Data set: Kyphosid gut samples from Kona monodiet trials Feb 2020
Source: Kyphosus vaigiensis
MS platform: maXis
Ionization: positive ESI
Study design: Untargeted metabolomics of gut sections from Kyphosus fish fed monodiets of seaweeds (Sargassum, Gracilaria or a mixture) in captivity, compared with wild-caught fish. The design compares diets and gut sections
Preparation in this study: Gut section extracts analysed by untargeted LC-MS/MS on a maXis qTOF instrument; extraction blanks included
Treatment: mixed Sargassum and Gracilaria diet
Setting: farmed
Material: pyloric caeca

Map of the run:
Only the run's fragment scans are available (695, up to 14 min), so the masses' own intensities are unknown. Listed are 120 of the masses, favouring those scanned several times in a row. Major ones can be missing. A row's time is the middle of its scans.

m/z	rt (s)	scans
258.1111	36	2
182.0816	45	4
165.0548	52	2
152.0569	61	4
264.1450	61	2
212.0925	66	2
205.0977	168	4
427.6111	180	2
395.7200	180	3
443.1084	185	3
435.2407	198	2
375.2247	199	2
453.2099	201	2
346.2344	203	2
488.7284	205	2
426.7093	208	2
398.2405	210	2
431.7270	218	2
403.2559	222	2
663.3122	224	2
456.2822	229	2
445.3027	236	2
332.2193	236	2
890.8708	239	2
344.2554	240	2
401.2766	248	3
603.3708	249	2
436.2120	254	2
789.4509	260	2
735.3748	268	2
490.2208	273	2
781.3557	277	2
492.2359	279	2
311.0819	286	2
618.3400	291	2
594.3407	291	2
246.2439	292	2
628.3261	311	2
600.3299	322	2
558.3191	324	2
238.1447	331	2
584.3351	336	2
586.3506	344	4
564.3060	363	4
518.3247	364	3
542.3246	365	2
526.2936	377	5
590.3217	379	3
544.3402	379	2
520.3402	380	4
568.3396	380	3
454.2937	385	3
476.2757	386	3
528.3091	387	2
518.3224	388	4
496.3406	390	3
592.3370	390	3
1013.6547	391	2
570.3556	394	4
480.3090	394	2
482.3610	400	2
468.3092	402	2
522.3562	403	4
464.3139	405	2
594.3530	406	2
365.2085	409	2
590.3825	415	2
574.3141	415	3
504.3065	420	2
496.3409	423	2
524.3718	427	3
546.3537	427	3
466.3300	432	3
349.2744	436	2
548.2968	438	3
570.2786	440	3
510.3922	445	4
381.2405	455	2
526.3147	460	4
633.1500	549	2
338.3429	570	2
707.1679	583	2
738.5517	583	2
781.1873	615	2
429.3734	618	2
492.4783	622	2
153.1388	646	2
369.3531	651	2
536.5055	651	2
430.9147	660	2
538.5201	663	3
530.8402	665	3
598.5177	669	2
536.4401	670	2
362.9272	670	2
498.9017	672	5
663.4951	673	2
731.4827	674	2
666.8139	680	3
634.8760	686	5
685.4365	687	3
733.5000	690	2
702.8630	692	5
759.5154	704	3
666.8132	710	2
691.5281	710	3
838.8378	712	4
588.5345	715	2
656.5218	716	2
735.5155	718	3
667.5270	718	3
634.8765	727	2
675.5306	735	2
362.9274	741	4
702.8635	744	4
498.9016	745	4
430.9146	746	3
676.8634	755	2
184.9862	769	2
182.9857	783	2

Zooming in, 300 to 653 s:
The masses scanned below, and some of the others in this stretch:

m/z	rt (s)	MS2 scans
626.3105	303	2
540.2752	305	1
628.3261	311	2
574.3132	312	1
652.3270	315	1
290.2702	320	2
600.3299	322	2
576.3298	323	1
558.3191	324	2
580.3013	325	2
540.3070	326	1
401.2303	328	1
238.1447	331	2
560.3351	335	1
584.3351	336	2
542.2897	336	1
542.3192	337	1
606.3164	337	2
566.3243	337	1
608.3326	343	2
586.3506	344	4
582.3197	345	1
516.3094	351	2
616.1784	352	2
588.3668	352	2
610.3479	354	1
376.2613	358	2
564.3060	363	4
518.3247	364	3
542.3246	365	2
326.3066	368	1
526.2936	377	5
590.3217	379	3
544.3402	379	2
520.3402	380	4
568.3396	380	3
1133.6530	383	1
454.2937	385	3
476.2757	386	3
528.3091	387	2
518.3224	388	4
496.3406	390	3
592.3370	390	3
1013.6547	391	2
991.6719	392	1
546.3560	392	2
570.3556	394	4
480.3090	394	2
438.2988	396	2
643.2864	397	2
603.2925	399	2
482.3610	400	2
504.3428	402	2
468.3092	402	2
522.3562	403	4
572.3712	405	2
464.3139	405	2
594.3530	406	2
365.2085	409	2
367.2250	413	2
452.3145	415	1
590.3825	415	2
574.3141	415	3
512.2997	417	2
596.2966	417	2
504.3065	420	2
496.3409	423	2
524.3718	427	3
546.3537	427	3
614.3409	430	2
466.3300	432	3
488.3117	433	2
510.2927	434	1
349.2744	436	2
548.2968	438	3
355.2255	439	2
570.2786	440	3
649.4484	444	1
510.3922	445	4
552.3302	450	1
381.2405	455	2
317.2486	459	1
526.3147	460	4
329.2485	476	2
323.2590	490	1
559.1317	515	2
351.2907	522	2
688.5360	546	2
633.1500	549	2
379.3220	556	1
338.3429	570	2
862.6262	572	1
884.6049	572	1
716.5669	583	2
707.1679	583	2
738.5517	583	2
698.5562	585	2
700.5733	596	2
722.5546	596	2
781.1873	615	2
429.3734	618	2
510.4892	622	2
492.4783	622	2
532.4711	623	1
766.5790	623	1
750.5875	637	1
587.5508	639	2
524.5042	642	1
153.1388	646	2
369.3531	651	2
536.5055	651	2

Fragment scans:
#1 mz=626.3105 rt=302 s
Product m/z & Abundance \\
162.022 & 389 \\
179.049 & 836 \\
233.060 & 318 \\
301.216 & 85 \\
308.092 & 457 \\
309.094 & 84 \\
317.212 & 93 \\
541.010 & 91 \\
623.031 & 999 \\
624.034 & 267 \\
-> Ion formula probably C30H48N3O9S+.
Peaks:
  317.212: C20H29O3+
  308.092: C18H14NO4+
  301.216: C20H29O2+
  162.022: C5H8NO3S+

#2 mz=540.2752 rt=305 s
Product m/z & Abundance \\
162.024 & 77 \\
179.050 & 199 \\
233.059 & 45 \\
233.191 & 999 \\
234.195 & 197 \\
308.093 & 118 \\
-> C26H42N3O7S+; most likely C26H41N3O7S as [M+H]+. No structure assigned.
Peaks:
  308.093: C15H18NO4S+
  179.050: C8H9N3S+•

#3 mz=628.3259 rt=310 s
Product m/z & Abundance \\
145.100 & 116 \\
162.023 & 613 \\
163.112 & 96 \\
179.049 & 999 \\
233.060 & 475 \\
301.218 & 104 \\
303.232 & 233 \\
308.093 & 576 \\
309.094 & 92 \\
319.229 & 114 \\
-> By mass alone: 145.100 C11H13+. No confident formula. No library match.

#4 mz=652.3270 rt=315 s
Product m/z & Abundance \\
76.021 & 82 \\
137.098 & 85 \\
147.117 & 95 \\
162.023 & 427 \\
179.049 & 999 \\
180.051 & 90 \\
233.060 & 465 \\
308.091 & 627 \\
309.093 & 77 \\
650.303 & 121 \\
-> C32H50N3O9S+; most likely C32H49N3O9S as [M+H]+. No structure assigned.
Structure candidates for C32H49N3O9S [M+H]+, most likely first:
  CCC=CCC=CCC(O)C(C=CC=CC=CCCCCCC(=O)O)SCC(NC(=O)CCC(N)C(=O)O)C(=O)NCC(=O)O (in silico): 0.11
  CCCCCCCc1ccc(CC=CC(SCC(NC(=O)CCC(N)C(=O)O)C(=O)NCC(=O)O)C(O)CCCC(=O)O)cc1: 0.08
  CCC=CCC(=O)CC(C=CCC=CCC=CCCCCCC(=O)O)SCC(NC(=O)CCC(N)C(=O)O)C(=O)NCC(=O)O: 0.04
  CCC=CCC=CC(CC(=O)CC=CCC=CCCCCCC(=O)O)SCC(NC(=O)CCC(N)C(=O)O)C(=O)NCC(=O)O: 0.03
  none of these: 0.74
Peaks:
  179.049: C13H7O+
  147.117: C11H15+
  76.021: C2H6NS+

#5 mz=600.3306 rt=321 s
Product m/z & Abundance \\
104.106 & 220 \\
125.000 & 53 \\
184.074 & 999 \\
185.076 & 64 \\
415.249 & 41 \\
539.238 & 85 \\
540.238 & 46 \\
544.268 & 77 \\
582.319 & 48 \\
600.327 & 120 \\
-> Ion formula probably C28H52NNaO9P+. Another ion of the same compound would help confirm this.

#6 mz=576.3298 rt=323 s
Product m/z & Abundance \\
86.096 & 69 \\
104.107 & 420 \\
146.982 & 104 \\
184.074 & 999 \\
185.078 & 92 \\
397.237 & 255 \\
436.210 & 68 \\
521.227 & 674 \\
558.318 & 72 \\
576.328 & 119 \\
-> C28H51NO9P+; most likely C28H50NO9P as [M+H]+. No structure assigned.
Peaks:
  576.328: C28H51NO9P+ (precursor)
  558.318: C28H49NO8P+ loss of H2O
  436.210: C19H35NO8P+ loss of C9H16O
  397.237: C25H33O4+
  184.074: C5H15NO4P+
  104.107: C5H14NO+
  86.096: C5H12N+

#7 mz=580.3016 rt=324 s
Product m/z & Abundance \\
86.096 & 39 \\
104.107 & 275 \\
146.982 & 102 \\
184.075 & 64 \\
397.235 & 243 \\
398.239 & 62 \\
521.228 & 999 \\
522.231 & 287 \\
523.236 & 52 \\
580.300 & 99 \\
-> A weak lead: LPC 20:5;O, C28H48NO8P, [M+Na]+.
Peaks:
  580.300: C28H48NNaO8P+ (precursor)
  521.228: C25H39NaO8P+ loss of C3H9N
  146.982: C2H5NaO4P+
  104.107: C5H14NO+

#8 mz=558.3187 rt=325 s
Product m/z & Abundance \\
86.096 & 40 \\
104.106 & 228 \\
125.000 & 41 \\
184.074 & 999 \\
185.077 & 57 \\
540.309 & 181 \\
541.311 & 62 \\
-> Elutes with scan 7, and together they fit one molecule, C28H48NO8P, as [M+Na]+ there and [M+H]+ here. So this ion is probably C28H49NO8P+.

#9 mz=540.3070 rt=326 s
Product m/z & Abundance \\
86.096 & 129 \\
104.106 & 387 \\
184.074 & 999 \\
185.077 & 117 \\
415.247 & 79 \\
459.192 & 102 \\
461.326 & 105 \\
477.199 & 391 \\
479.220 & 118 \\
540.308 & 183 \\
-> Appears at about the same time as scan 6, and together they fit one molecule, C28H50NO9P, as [M+H]+ there and [M+H-2H2O]+ here. From this scan alone: Ion formula probably C26H48NNaO7P+.

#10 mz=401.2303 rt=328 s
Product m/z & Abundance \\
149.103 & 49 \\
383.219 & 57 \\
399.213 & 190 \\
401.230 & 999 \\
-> Composition C22H34NaO5+; not identified further.

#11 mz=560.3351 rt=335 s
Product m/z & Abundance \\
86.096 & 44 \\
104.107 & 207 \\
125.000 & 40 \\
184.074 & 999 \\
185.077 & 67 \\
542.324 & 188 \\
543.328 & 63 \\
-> Composition C28H51NO8P+; not identified further. A better scan would help confirm this.

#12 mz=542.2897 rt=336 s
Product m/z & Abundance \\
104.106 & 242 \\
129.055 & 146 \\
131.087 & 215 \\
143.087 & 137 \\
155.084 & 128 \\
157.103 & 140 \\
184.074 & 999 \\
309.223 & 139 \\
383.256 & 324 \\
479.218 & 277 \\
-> By mass alone: 129.055 C6H9O3+, 104.106 C5H14NO+. No confident formula. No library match.

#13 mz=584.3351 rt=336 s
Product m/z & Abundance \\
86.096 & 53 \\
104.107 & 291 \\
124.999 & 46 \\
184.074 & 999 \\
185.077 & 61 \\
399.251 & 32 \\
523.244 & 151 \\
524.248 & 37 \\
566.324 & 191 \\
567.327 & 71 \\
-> By mass alone: 104.107 C5H14NO+, 86.096 C5H12N+. No confident formula. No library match.

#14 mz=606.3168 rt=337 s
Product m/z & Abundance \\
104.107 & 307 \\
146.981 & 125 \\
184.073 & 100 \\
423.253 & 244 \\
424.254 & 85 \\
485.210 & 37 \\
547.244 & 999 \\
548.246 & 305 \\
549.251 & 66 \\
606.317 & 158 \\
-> Probably PC 22:5, C30H50NO8P, as [M+Na]+. Another ion of the same compound would help confirm this.
Peaks:
  606.317: C30H50NNaO8P+ (precursor)
  547.244: C27H41NaO8P+ loss of C3H9N
  423.253: C27H35O4+
  146.981: C2H5NaO4P+
  104.107: C5H14NO+

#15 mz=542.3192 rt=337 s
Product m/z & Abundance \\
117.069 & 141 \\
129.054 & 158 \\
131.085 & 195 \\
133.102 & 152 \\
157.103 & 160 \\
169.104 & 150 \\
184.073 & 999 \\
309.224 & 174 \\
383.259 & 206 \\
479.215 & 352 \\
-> By mass alone: 133.102 C10H13+, 131.085 C10H11+, 129.054 C6H9O3+, 117.069 C9H9+. No confident formula. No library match.

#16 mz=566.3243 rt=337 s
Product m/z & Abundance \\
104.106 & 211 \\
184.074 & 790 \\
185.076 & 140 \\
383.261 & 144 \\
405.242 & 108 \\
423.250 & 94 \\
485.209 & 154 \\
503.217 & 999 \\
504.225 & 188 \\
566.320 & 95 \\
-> Ion formula probably C30H49NO7P+. Another ion of the same compound would help confirm this. Much of the strong signal is not assigned to this ion.

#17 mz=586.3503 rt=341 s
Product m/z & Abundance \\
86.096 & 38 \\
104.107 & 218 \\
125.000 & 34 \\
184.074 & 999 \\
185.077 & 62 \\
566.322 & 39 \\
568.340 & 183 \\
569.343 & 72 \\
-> Composition C30H53NO8P+; not identified further.

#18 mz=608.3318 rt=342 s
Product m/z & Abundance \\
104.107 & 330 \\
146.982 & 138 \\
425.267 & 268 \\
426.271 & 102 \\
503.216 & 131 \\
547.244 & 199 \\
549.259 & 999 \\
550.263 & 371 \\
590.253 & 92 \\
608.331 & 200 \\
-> Probably PC 22:4, C30H52NO8P, as [M+Na]+.
Peaks:
  608.331: C30H52NNaO8P+ (precursor)
  549.259: C27H43NaO8P+ loss of C3H9N
  146.982: C2H5NaO4P+
  104.107: C5H14NO+

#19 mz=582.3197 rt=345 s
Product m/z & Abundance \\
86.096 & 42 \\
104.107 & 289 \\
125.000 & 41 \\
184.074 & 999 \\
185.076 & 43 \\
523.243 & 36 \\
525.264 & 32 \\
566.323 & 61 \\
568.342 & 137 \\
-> Ion formula probably C28H50NNaO8P+. Another ion of the same compound would help confirm this.

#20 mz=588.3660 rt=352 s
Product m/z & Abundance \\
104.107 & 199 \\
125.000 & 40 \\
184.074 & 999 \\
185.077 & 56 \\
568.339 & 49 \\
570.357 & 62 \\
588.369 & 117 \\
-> Composition C30H55NO8P+; not identified further. A better scan would help confirm this.

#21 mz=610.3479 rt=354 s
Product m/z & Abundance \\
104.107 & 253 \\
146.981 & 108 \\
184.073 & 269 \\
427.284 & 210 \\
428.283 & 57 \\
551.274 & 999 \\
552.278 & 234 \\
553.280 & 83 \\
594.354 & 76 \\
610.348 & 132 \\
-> Probably PC 22:3, C30H54NO8P, as [M+Na]+.
Peaks:
  610.348: C30H54NNaO8P+ (precursor)
  551.274: C27H45NaO8P+ loss of C3H9N
  427.284: C27H39O4+
  146.981: C2H5NaO4P+
  104.107: C5H14NO+

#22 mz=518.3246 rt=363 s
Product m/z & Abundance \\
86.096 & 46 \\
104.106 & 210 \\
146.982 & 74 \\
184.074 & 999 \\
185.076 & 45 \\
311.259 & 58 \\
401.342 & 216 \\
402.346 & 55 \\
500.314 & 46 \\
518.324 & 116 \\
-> Probably LPC 18:3, C26H48NO7P, as [M+H]+.
Peaks:
  518.324: C26H49NO7P+ (precursor)
  500.314: C26H47NO6P+ loss of H2O
  311.259: C19H35O3+
  184.074: C5H15NO4P+
  104.106: C5H14NO+
  86.096: C5H12N+

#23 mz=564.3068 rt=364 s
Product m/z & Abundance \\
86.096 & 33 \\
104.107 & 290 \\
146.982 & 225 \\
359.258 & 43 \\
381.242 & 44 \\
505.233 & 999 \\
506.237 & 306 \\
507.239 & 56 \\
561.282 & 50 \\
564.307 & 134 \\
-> Probably LPC 20:5, C28H48NO7P, as [M+Na]+.
Peaks:
  564.307: C28H48NNaO7P+ (precursor)
  505.233: C25H39NaO7P+ loss of C3H9N
  381.242: C25H33O3+
  359.258: C23H35O3+
  146.982: C2H5NaO4P+
  104.107: C5H14NO+

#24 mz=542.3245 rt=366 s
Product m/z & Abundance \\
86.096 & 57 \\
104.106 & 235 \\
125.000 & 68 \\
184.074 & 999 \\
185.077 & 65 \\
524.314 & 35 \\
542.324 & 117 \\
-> Elutes with scan 23, and together they fit one molecule, C28H48NO7P, as [M+Na]+ there and [M+H]+ here. LPC 20:5, C28H48NO7P, [M+H]+; lysophosphatidylcholine by its class-specific fragments. The chain is known only by its carbons and double bonds.
Peaks:
  542.324: C28H49NO7P+ (precursor)
  184.074: C5H15NO4P+
  125.000: C2H6O4P+
  104.106: C5H14NO+
  86.096: C5H12N+

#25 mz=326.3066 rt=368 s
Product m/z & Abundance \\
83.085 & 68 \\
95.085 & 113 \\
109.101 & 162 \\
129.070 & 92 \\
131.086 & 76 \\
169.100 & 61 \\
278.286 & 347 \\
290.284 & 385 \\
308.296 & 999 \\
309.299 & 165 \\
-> C20H40NO2+; most likely C20H39NO2 as [M+H]+. No structure assigned.

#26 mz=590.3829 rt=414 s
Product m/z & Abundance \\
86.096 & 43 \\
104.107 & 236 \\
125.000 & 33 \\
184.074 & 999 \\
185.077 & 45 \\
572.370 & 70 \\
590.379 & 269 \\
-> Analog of LPC 18:2; mass difference +70.0419, +C4H6O. Formula C30H56NO8P, [M+H]+.
Peaks:
  572.370: C30H55NO7P+ loss of H2O
  184.074: C5H15NO4P+
  125.000: C2H6O4P+
  104.107: C5H14NO+
  86.096: C5H12N+

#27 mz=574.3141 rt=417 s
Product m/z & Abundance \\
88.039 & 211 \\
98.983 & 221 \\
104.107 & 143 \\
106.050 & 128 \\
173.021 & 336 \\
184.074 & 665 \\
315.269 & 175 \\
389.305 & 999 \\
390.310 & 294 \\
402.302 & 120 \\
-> A weak lead: LPS 22:4, C28H48NO9P, [M+H]+.
Peaks:
  389.305: C25H41O3+ loss of C3H8NO6P
  315.269: C22H35O+
  173.021: C3H10O6P+
  106.050: C3H8NO3+
  104.107: C5H14NO+
  98.983: H4O4P+
  88.039: C3H6NO2+

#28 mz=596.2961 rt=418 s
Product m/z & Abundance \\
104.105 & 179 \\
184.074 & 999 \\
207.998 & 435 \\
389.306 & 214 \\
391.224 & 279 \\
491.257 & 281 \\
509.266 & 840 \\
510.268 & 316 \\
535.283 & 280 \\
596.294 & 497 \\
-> Appears at about the same time as scan 27, and the two masses fit one molecule, C28H48NO9P, as [M+H]+ there and [M+Na]+ here. The ion is then C28H48NNaO9P+.
Peaks:
  596.294: C28H48NNaO9P+ (precursor)
  509.266: C27H42O7P+
  491.257: C27H40O6P+
  391.224: C19H36O6P+
  207.998: C3H8NNaO6P+

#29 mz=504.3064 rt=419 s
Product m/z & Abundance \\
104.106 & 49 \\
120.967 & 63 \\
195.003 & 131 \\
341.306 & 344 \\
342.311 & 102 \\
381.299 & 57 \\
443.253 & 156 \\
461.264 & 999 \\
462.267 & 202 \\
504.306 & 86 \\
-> LPE 18:0, C23H48NO7P, [M+Na]+ (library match).
Peaks:
  504.306: C23H48NNaO7P+ (precursor)
  461.264: C21H43NaO7P+ loss of C2H5N
  443.253: C21H41NaO6P+ loss of C2H7NO
  195.003: C3H9NaO6P+

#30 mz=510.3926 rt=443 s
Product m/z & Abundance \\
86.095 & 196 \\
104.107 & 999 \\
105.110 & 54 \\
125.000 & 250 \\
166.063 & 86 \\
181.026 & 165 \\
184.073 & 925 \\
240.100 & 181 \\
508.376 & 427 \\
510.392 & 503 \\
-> C26H57NO6P+; most likely C26H56NO6P as [M+H]+. No structure assigned.
Peaks:
  510.392: C26H57NO6P+ (precursor)
  240.100: C8H19NO5P+
  184.073: C5H15NO4P+
  181.026: C5H10O5P+
  125.000: C2H6O4P+
  104.107: C5H14NO+
  86.095: C5H12N+

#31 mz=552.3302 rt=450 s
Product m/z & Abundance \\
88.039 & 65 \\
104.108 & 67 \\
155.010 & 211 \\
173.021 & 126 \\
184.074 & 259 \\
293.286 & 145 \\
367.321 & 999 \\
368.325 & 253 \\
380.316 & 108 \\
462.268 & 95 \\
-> A weak lead: LPS 20:1, C26H50NO9P, [M+H]+.
Peaks:
  380.316: C23H42NO3+ loss of C3H9O6P
  367.321: C23H43O3+ loss of C3H8NO6P
  184.074: C5H15NO4P+
  173.021: C3H10O6P+
  155.010: C3H8O5P+
  104.108: C5H14NO+
  88.039: C3H6NO2+

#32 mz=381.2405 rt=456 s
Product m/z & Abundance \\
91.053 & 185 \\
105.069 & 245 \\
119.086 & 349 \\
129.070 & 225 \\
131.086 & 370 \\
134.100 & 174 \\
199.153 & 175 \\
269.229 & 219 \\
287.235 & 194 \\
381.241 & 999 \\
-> By mass alone: 105.069 C8H9+. No confident formula. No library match.

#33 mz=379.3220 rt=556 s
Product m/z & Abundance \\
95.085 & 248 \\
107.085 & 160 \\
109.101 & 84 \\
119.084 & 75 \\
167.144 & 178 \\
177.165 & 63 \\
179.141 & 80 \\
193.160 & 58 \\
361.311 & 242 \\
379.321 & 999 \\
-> Ion formula probably C24H43O3+.

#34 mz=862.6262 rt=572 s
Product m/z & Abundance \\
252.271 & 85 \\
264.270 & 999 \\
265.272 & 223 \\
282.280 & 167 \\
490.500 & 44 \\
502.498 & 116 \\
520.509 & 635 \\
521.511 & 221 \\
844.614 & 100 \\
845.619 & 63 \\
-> [M+H]+ of Hex2Cer 18:1;O2/16:0, C46H87NO13; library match, given at the level the spectrum supports.
Peaks:
  844.614: C46H86NO12+ loss of H2O
  520.509: C34H66NO2+
  502.498: C34H64NO+

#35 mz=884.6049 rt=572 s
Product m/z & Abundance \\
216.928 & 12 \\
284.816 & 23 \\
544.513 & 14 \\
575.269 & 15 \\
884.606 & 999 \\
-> Elutes with scan 34, and together they fit one molecule, C46H87NO13, as [M+H]+ there and [M+Na]+ here. So this ion is probably C46H87NNaO13+.

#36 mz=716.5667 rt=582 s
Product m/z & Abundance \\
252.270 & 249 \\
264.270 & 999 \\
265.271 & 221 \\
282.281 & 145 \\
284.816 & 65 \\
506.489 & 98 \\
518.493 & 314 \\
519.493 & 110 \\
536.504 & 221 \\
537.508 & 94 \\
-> Composition C40H78NO9+; not identified further. A better scan would help confirm this.

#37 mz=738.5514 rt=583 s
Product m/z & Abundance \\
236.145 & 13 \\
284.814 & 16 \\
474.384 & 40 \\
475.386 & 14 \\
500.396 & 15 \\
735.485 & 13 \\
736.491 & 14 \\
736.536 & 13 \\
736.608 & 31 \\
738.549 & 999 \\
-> Ion formula probably C40H77NNaO9+. A better scan would help confirm this.

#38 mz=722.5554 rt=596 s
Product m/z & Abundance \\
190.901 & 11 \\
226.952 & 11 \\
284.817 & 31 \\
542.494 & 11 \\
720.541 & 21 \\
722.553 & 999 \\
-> Ion formula probably C42H76NO8+. A better scan would help confirm this.

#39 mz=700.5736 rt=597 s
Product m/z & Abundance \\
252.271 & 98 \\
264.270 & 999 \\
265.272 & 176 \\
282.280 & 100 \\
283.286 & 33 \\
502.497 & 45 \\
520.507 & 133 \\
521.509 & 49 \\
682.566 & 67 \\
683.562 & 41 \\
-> Level 3: HexCer 18:1;O2/16:0 | C40H77NO8 | [M+H]+.
Peaks:
  520.507: C34H66NO2+ loss of C6H12O6
  502.497: C34H64NO+ loss of C6H14O7

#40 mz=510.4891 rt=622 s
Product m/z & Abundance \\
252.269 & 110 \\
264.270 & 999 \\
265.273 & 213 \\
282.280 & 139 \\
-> Lipid: Cer 18:1;O2/14:0 (C32H63NO3, [M+H]+).

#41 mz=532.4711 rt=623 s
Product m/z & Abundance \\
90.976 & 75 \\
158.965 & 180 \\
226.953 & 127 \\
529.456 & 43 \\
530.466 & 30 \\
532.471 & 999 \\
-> Appears at about the same time as scan 40, and the two masses fit one molecule, C32H63NO3, as [M+H]+ there and [M+Na]+ here. So this ion is probably C32H63NNaO3+.

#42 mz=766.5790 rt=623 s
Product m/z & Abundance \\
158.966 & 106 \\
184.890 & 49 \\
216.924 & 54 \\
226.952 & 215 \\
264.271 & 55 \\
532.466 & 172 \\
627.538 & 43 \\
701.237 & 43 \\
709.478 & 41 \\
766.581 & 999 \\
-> Composition C42H81NNaO9+; not identified further. Another ion of the same compound would help confirm this.

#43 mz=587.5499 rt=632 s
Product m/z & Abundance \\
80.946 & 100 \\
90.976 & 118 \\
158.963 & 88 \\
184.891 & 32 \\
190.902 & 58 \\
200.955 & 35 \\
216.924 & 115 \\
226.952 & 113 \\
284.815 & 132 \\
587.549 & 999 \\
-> Reads as inorganic or metal-containing ion.

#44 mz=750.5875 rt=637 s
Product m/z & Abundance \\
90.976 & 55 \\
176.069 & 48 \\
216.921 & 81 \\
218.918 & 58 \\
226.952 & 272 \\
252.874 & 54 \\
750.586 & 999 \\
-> Composition C42H81NNaO8+; not identified further. Another ion of the same compound would help confirm this.

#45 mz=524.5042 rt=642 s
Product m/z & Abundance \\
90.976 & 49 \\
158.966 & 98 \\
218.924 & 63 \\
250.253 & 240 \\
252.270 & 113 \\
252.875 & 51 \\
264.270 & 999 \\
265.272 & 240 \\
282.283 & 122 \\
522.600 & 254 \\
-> Composition C33H66NO3+; not identified further. A better scan would help confirm this.

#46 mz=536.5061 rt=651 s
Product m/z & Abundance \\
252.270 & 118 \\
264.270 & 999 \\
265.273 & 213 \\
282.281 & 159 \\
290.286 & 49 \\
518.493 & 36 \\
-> Ion formula probably C34H66NO3+. A better scan would help confirm this.

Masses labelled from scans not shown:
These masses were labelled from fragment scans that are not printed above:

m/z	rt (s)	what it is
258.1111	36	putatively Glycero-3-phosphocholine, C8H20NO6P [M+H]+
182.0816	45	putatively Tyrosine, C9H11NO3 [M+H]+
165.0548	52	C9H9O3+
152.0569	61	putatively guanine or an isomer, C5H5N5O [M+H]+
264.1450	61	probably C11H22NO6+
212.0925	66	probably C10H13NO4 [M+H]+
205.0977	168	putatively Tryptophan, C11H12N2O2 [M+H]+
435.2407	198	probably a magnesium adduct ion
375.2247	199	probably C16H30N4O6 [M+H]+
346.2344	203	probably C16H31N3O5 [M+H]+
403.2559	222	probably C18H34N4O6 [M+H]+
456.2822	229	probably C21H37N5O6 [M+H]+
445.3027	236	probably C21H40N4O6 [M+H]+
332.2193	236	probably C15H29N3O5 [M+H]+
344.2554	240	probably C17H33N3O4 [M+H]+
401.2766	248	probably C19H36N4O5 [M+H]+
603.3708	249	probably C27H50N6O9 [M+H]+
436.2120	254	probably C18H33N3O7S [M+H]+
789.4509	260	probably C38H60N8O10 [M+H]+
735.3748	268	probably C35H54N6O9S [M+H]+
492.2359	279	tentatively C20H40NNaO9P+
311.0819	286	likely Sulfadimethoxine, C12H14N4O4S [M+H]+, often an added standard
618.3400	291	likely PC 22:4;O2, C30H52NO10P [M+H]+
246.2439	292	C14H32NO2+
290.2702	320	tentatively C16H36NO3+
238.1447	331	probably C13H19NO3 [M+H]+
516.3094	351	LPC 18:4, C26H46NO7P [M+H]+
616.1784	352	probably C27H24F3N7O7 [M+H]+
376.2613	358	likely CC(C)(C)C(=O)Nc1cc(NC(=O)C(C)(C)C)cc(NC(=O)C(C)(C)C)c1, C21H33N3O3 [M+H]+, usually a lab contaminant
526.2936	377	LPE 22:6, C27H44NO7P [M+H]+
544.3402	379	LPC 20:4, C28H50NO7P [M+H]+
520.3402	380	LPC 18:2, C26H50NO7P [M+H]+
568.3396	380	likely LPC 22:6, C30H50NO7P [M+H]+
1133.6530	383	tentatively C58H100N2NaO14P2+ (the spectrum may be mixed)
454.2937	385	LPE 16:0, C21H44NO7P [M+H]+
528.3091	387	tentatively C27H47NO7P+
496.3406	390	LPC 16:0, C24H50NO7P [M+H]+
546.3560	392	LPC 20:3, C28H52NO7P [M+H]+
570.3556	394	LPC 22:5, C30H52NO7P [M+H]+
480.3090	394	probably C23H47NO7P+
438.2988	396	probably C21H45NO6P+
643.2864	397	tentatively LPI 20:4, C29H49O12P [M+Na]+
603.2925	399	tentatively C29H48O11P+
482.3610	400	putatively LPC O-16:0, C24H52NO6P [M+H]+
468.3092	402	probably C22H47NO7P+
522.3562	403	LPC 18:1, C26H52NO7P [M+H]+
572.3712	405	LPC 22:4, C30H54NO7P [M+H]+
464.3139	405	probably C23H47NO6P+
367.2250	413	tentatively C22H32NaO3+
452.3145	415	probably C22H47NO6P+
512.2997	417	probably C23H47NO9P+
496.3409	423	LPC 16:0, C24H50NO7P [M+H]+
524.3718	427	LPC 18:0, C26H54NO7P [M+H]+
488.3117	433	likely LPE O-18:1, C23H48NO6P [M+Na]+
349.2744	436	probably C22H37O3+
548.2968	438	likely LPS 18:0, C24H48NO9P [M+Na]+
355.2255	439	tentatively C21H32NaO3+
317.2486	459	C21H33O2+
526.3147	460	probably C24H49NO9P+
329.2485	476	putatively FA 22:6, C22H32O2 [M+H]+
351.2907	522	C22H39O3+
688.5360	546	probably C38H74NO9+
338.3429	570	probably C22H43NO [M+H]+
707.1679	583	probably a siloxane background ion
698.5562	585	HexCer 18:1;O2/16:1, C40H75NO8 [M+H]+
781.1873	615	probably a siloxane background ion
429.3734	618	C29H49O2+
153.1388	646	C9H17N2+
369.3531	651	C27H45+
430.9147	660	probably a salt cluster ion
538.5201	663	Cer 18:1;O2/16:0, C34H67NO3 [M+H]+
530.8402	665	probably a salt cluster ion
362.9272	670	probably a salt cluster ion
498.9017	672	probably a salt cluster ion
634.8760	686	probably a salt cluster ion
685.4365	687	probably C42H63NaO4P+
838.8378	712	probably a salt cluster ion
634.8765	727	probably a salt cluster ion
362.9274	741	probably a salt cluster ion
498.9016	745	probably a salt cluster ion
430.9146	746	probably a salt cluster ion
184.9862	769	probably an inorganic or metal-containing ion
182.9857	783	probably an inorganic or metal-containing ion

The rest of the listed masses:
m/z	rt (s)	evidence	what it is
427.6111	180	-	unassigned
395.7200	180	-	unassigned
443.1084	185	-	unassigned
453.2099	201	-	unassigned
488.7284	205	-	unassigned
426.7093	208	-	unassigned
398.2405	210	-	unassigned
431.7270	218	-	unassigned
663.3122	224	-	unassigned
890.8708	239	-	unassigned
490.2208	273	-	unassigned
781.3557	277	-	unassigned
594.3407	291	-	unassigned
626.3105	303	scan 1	tentatively C30H48N3O9S+
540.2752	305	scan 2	probably C26H41N3O7S [M+H]+
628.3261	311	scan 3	unassigned
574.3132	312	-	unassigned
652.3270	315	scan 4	probably C32H49N3O9S [M+H]+
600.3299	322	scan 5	tentatively C28H52NNaO9P+
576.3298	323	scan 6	probably C28H50NO9P [M+H]+
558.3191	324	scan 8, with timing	probably [M+H]+ of the molecule that gives 580.3013 (tentatively LPC 20:5;O)
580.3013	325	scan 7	tentatively LPC 20:5;O, C28H48NO8P [M+Na]+
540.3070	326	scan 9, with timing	tentatively C26H48NNaO7P+, though it may just be [M+H-2H2O]+ of the molecule that gives 576.3298 (C28H50NO9P)
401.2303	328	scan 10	probably C22H34NaO5+
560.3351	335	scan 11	probably C28H51NO8P+
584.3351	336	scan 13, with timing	probably [M+H]+ of the molecule that gives 606.3164 (likely PC 22:5)
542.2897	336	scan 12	unassigned
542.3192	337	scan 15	unassigned
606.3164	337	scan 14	likely PC 22:5, C30H50NO8P [M+Na]+
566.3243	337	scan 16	tentatively C30H49NO7P+ (the spectrum may be mixed)
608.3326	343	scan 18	likely PC 22:4, C30H52NO8P [M+Na]+
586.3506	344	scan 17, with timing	probably [M+H]+ of the molecule that gives 608.3326 (likely PC 22:4)
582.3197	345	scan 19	tentatively C28H50NNaO8P+
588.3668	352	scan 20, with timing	probably [M+H]+ of the molecule that gives 610.3479 (likely PC 22:3)
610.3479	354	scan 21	likely PC 22:3, C30H54NO8P [M+Na]+
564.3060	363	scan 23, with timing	probably [M+Na]+ of the molecule that gives 542.3246 (LPC 20:5)
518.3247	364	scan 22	likely LPC 18:3, C26H48NO7P [M+H]+
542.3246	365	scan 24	LPC 20:5, C28H48NO7P [M+H]+
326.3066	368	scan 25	probably C20H39NO2 [M+H]+
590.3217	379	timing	probably [M+Na]+ of the molecule that gives 568.3396 (likely LPC 22:6)
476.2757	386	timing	probably [M+Na]+ of the molecule that gives 454.2937 (LPE 16:0)
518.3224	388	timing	probably [M+Na]+ of the molecule that gives 496.3406 (LPC 16:0)
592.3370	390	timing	probably [M+Na]+ of the molecule that gives 570.3556 (LPC 22:5)
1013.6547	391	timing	probably [2M+Na]+ of the molecule that gives 496.3406 (LPC 16:0)
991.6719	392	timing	probably [2M+H]+ of the molecule that gives 496.3406 (LPC 16:0)
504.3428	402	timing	probably [M+Na]+ of the molecule that gives 482.3610 (putatively LPC O-16:0)
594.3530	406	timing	probably [M+Na]+ of the molecule that gives 572.3712 (LPC 22:4)
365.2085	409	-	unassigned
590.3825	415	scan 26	probably C30H56NO8P [M+H]+
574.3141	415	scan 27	tentatively LPS 22:4, C28H48NO9P [M+H]+
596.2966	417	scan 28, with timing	probably [M+Na]+ of the molecule that gives 574.3141 (tentatively LPS 22:4)
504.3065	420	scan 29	putatively LPE 18:0, C23H48NO7P [M+Na]+
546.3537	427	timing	probably [M+Na]+ of the molecule that gives 524.3718 (LPC 18:0)
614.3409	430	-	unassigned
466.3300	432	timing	probably [M+H]+ of the molecule that gives 488.3117 (likely LPE O-18:1)
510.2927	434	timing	probably [M+2Na-H]+ of the molecule that gives 488.3117 (likely LPE O-18:1)
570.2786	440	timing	probably [M+2Na-H]+ of the molecule that gives 548.2968 (likely LPS 18:0)
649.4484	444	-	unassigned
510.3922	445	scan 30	probably C26H56NO6P [M+H]+
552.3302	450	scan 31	tentatively LPS 20:1, C26H50NO9P [M+H]+
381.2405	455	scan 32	unassigned
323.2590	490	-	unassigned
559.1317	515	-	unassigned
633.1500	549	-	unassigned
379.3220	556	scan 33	tentatively C24H43O3+
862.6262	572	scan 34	putatively Hex2Cer 18:1;O2/16:0, C46H87NO13 [M+H]+
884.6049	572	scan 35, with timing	probably [M+Na]+ of the molecule that gives 862.6262 (putatively Hex2Cer 18:1;O2/16:0)
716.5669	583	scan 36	probably C40H78NO9+
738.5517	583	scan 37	tentatively C40H77NNaO9+
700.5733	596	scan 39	HexCer 18:1;O2/16:0, C40H77NO8 [M+H]+
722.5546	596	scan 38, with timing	tentatively C42H76NO8+, though it may just be [M+Na]+ of the molecule that gives 700.5733 (HexCer 18:1;O2/16:0)
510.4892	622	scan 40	Cer 18:1;O2/14:0, C32H63NO3 [M+H]+
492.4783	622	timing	probably [M+H-H2O]+ of the molecule that gives 510.4892 (Cer 18:1;O2/14:0)
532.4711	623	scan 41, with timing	probably [M+Na]+ of the molecule that gives 510.4892 (Cer 18:1;O2/14:0)
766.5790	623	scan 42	probably C42H81NNaO9+
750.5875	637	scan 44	probably C42H81NNaO8+
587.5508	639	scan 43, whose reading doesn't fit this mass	unassigned
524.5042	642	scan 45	probably C33H66NO3+
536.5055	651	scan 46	tentatively C34H66NO3+
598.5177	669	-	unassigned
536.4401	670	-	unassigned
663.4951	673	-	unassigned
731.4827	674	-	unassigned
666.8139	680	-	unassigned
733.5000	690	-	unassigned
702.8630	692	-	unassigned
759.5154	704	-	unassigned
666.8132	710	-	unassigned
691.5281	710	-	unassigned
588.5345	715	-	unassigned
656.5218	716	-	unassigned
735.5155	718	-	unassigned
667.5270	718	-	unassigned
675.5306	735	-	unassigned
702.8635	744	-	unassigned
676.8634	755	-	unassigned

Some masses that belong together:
- At 325 s, 2 masses probably come from one molecule, tentatively LPC 20:5;O (C28H48NO8P): 580.3013 [M+Na]+ and 558.3191 [M+H]+.
- At 337 s, 2 masses probably come from one molecule, likely PC 22:5 (C30H50NO8P): 606.3164 [M+Na]+ and 584.3351 [M+H]+.
- At 343 s, 2 masses probably come from one molecule, likely PC 22:4 (C30H52NO8P): 608.3326 [M+Na]+ and 586.3506 [M+H]+.
- At 354 s, 2 masses probably come from one molecule, likely PC 22:3 (C30H54NO8P): 610.3479 [M+Na]+ and 588.3668 [M+H]+.
- At 365 s, 2 masses probably come from one molecule, LPC 20:5 (C28H48NO7P): 542.3246 [M+H]+ and 564.3060 [M+Na]+.
- At 380 s, 2 masses probably come from one molecule, likely LPC 22:6 (C30H50NO7P): 568.3396 [M+H]+ and 590.3217 [M+Na]+.
- At 385 s, 2 masses probably come from one molecule, LPE 16:0 (C21H44NO7P): 454.2937 [M+H]+ and 476.2757 [M+Na]+.
- At 390 s, 4 masses probably come from one molecule, LPC 16:0 (C24H50NO7P): 496.3406 [M+H]+, 518.3224 [M+Na]+, 991.6719 [2M+H]+ and 1013.6547 [2M+Na]+.
- At 394 s, 2 masses probably come from one molecule, LPC 22:5 (C30H52NO7P): 570.3556 [M+H]+ and 592.3370 [M+Na]+.
- At 400 s, 2 masses probably come from one molecule, putatively LPC O-16:0 (C24H52NO6P): 482.3610 [M+H]+ and 504.3428 [M+Na]+.
- At 405 s, 2 masses probably come from one molecule, LPC 22:4 (C30H54NO7P): 572.3712 [M+H]+ and 594.3530 [M+Na]+.
- At 415 s, 2 masses probably come from one molecule, tentatively LPS 22:4 (C28H48NO9P): 574.3141 [M+H]+ and 596.2966 [M+Na]+.
- At 427 s, 2 masses probably come from one molecule, LPC 18:0 (C26H54NO7P): 524.3718 [M+H]+ and 546.3537 [M+Na]+.
- At 433 s, 3 masses probably come from one molecule, likely LPE O-18:1 (C23H48NO6P): 488.3117 [M+Na]+, 466.3300 [M+H]+ and 510.2927 [M+2Na-H]+.
- At 438 s, 2 masses probably come from one molecule, likely LPS 18:0 (C24H48NO9P): 548.2968 [M+Na]+ and 570.2786 [M+2Na-H]+.
- At 572 s, 2 masses probably come from one molecule, putatively Hex2Cer 18:1;O2/16:0 (C46H87NO13): 862.6262 [M+H]+ and 884.6049 [M+Na]+.
- At 622 s, 3 masses probably come from one molecule, Cer 18:1;O2/14:0 (C32H63NO3): 510.4892 [M+H]+, 532.4711 [M+Na]+ and 492.4783 [M+H-H2O]+.